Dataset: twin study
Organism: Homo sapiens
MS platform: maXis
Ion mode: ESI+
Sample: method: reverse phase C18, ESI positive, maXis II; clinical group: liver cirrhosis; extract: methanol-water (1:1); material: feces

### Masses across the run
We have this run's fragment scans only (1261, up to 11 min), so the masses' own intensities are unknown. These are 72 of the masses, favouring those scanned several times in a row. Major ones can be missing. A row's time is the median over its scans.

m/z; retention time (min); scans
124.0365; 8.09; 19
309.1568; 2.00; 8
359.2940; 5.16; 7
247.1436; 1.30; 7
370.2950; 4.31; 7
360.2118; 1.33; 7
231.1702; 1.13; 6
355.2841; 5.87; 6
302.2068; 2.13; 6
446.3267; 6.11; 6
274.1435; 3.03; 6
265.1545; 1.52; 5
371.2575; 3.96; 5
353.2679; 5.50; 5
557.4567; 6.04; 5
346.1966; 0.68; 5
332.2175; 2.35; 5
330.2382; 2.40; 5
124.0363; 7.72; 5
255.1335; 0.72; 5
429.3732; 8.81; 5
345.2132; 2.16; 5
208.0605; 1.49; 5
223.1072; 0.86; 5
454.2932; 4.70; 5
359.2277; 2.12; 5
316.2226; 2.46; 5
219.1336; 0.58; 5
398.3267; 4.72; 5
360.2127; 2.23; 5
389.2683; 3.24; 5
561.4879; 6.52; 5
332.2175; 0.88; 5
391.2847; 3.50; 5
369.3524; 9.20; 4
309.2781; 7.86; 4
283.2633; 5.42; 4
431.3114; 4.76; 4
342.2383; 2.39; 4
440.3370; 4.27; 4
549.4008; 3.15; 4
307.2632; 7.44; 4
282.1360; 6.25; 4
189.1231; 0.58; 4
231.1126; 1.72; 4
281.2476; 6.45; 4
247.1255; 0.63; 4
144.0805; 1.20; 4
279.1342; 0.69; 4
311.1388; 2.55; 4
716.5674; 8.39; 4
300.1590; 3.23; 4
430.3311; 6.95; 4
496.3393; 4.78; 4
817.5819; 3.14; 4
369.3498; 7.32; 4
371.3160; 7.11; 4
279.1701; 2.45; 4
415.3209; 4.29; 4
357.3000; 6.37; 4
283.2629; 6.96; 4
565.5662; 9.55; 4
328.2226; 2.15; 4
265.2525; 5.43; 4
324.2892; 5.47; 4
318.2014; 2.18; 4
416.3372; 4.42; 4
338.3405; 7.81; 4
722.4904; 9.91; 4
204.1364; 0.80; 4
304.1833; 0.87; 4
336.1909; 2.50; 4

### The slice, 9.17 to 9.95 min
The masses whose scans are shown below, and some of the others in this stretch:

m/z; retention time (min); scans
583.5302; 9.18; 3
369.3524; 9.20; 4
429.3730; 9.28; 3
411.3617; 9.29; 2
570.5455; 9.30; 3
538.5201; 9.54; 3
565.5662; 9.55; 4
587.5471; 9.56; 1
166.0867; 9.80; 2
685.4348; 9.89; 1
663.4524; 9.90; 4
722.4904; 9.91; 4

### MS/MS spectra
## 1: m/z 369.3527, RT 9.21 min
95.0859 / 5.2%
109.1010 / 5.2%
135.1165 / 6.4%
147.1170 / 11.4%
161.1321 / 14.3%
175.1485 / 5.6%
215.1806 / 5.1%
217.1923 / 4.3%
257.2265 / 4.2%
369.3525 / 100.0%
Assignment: The ion is C27H45+. Class: Steroids and steroid derivatives.
Fragment ions: 95.0859 C7H11+; 109.1010 C8H13+; 135.1165 C10H15+; 147.1170 C11H15+; 161.1321 C12H17+; 175.1485 C13H19+ (C14H26 lost); 257.2265 C19H29+ (C8H16 lost); 369.3525 C27H45+ precursor

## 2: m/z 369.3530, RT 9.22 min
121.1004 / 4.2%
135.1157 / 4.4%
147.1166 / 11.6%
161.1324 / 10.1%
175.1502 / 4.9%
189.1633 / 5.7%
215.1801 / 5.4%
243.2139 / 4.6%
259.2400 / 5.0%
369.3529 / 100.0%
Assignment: The ion is C27H45+.
Fragment ions: 121.1004 C9H13+; 135.1157 C10H15+; 147.1166 C11H15+; 161.1324 C12H17+; 189.1633 C14H21+ (C13H24 lost); 259.2400 C19H31+ (C8H14 lost); 369.3529 C27H45+ precursor

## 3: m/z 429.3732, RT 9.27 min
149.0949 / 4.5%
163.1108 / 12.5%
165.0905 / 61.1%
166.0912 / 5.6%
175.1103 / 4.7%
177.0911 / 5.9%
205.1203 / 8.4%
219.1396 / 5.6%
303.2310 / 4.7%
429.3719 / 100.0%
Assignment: The ion is C29H49O2+. Class: Prenol lipids.
Fragment ions: 149.0949 C10H13O+; 163.1108 C11H15O+; 165.0905 C10H13O2+; 175.1103 C12H15O+; 177.0911 C11H13O2+; 303.2310 C20H31O2+ (C9H18 lost); 429.3719 C29H49O2+ precursor
Possible structures (probability): Cc1c(C)c2c(c(C)c1O)C=CC(C)(CCCC(C)CCCC(C)CCCC(C)C)O2 as [M+H]+, p=12%; Tocopherylquinone, CC1=C(C)C(=O)C(CCC(C)(O)CCCC(C)CCCC(C)CCCC(C)C)=C(C)C1=O as [M+H-H2O]+, p=9%; Cc1c(C)c2c(c(C)c1O)CCC(C)(CCCC(C)CCCC(C)CCCC(C)(C)O)O2 as [M+H-H2O]+, p=4%; 13-hydroxy-alpha-tocopherol, Cc1c(C)c2c(c(C)c1O)CCC(C)(CCCC(C)CCCC(C)CCCC(C)CO)O2 as [M+H-H2O]+, p=3%; other, p=72%

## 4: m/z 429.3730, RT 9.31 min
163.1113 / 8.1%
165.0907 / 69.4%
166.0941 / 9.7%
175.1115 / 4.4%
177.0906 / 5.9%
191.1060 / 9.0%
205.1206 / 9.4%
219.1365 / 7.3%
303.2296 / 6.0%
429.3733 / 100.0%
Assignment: The ion is C29H49O2+. Class: Prenol lipids.
Fragment ions: 163.1113 C11H15O+; 165.0907 C10H13O2+; 175.1115 C12H15O+; 177.0906 C11H13O2+; 191.1060 C12H15O2+; 205.1206 C13H17O2+; 219.1365 C14H19O2+; 303.2296 C20H31O2+ (C9H18 lost); 429.3733 C29H49O2+ precursor

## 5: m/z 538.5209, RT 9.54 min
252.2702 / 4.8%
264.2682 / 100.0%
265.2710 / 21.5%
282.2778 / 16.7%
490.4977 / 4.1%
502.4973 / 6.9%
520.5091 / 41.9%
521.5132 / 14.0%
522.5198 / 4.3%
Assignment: Fragments are those of a ceramide. Mass fits Cer 18:1;O2/16:0, C34H67NO3, as [M+H]+. Double-bond positions are not determined.
Fragment ions: 264.2682 C18H34N+; 282.2778 C18H36NO+; 490.4977 C33H64NO+ (CH4O2 lost); 502.4973 C34H64NO+ (2 H2O lost); 520.5091 C34H66NO2+ (H2O lost)

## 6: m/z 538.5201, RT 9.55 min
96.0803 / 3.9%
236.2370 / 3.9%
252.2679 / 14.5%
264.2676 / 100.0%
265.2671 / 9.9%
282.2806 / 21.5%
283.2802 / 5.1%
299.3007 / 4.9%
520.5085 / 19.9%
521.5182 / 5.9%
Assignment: Level 3: Cer 18:1;O2/16:0 | C34H67NO3 | [M+H]+. Double-bond positions are not determined.
Fragment ions: 252.2679 C17H34N+; 264.2676 C18H34N+; 520.5085 C34H66NO2+ (H2O lost)

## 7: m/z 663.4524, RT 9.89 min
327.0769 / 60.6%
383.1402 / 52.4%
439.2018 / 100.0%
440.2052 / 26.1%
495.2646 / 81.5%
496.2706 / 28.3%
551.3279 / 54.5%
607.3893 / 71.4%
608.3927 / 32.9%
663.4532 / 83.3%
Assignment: [M+H]+ of Tris(2,4-di-tert-butylphenyl)phosphate (C42H63O4P); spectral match. CC(C)(C)c1ccc(OP(=O)(Oc2ccc(C(C)(C)C)cc2C(C)(C)C)Oc2ccc(C(C)(C)C)cc2C(C)(C)C)c(C(C)(C)C)c1. (Organic acids and derivatives / Organic phosphoric acids and derivatives).
Fragment ions: 327.0769 C18H16O4P+; 383.1402 C22H24O4P+; 439.2018 C26H32O4P+; 495.2646 C30H40O4P+ (C12H24 lost); 551.3279 C34H48O4P+ (C8H16 lost); 607.3893 C38H56O4P+ (C4H8 lost); 663.4532 C42H64O4P+ precursor

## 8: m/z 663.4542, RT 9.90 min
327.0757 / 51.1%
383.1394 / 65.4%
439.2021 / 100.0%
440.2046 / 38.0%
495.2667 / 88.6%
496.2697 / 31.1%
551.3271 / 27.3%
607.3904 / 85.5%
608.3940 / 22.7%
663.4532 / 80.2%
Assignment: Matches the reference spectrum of Tris(2,4-di-tert-butylphenyl)phosphate. Formula C42H63O4P, ion [M+H]+, structure CC(C)(C)c1ccc(OP(=O)(Oc2ccc(C(C)(C)C)cc2C(C)(C)C)Oc2ccc(C(C)(C)C)cc2C(C)(C)C)c(C(C)(C)C)c1. Belongs to Organic phosphoric acids and derivatives.
Fragment ions: 327.0757 C18H16O4P+; 383.1394 C22H24O4P+; 439.2021 C26H32O4P+; 495.2667 C30H40O4P+ (C12H24 lost); 551.3271 C34H48O4P+ (C8H16 lost); 607.3904 C38H56O4P+ (C4H8 lost); 663.4532 C42H64O4P+ precursor

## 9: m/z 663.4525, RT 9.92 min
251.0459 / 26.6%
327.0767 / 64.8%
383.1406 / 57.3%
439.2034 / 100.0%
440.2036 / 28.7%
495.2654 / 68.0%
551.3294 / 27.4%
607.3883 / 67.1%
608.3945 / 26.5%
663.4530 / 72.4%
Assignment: C42H63O4P, [M+H]+: Tris(2,4-di-tert-butylphenyl)phosphate or an isomer (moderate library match). CC(C)(C)c1ccc(OP(=O)(Oc2ccc(C(C)(C)C)cc2C(C)(C)C)Oc2ccc(C(C)(C)C)cc2C(C)(C)C)c(C(C)(C)C)c1. (Organic phosphoric acids and derivatives).
Fragment ions: 327.0767 C18H16O4P+; 383.1406 C22H24O4P+; 439.2034 C26H32O4P+; 495.2654 C30H40O4P+ (C12H24 lost); 551.3294 C34H48O4P+ (C8H16 lost); 607.3883 C38H56O4P+ (C4H8 lost); 663.4530 C42H64O4P+ precursor

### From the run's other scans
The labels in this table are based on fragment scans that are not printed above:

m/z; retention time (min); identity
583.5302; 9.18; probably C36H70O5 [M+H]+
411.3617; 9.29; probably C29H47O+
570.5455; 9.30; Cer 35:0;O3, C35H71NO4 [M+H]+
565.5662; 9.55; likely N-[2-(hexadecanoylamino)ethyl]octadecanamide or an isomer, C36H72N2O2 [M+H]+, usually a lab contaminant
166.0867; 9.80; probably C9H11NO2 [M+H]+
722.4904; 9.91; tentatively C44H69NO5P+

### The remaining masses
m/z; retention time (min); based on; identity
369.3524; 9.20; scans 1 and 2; C27H45+
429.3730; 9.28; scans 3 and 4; C29H49O2+
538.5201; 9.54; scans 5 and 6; Cer 18:1;O2/16:0, C34H67NO3 [M+H]+
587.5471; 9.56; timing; probably [M+Na]+ of the molecule that gives 565.5662 (likely N-[2-(hexadecanoylamino)ethyl]octadecanamide or an isomer), usually a lab contaminant
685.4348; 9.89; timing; probably [M+Na]+ of the molecule that gives 663.4524 (putatively Tris(2,4-di-tert-butylphenyl)phosphate), usually a lab contaminant
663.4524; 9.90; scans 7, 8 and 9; putatively Tris(2,4-di-tert-butylphenyl)phosphate, C42H63O4P [M+H]+, usually a lab contaminant

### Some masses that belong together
- At 9.55 min, 2 masses probably come from one molecule, likely N-[2-(hexadecanoylamino)ethyl]octadecanamide or an isomer (C36H72N2O2), usually a lab contaminant: 565.5662 [M+H]+ and 587.5471 [M+Na]+.
- At 9.90 min, 2 masses probably come from one molecule, putatively Tris(2,4-di-tert-butylphenyl)phosphate (C42H63O4P), usually a lab contaminant: 663.4524 [M+H]+ and 685.4348 [M+Na]+.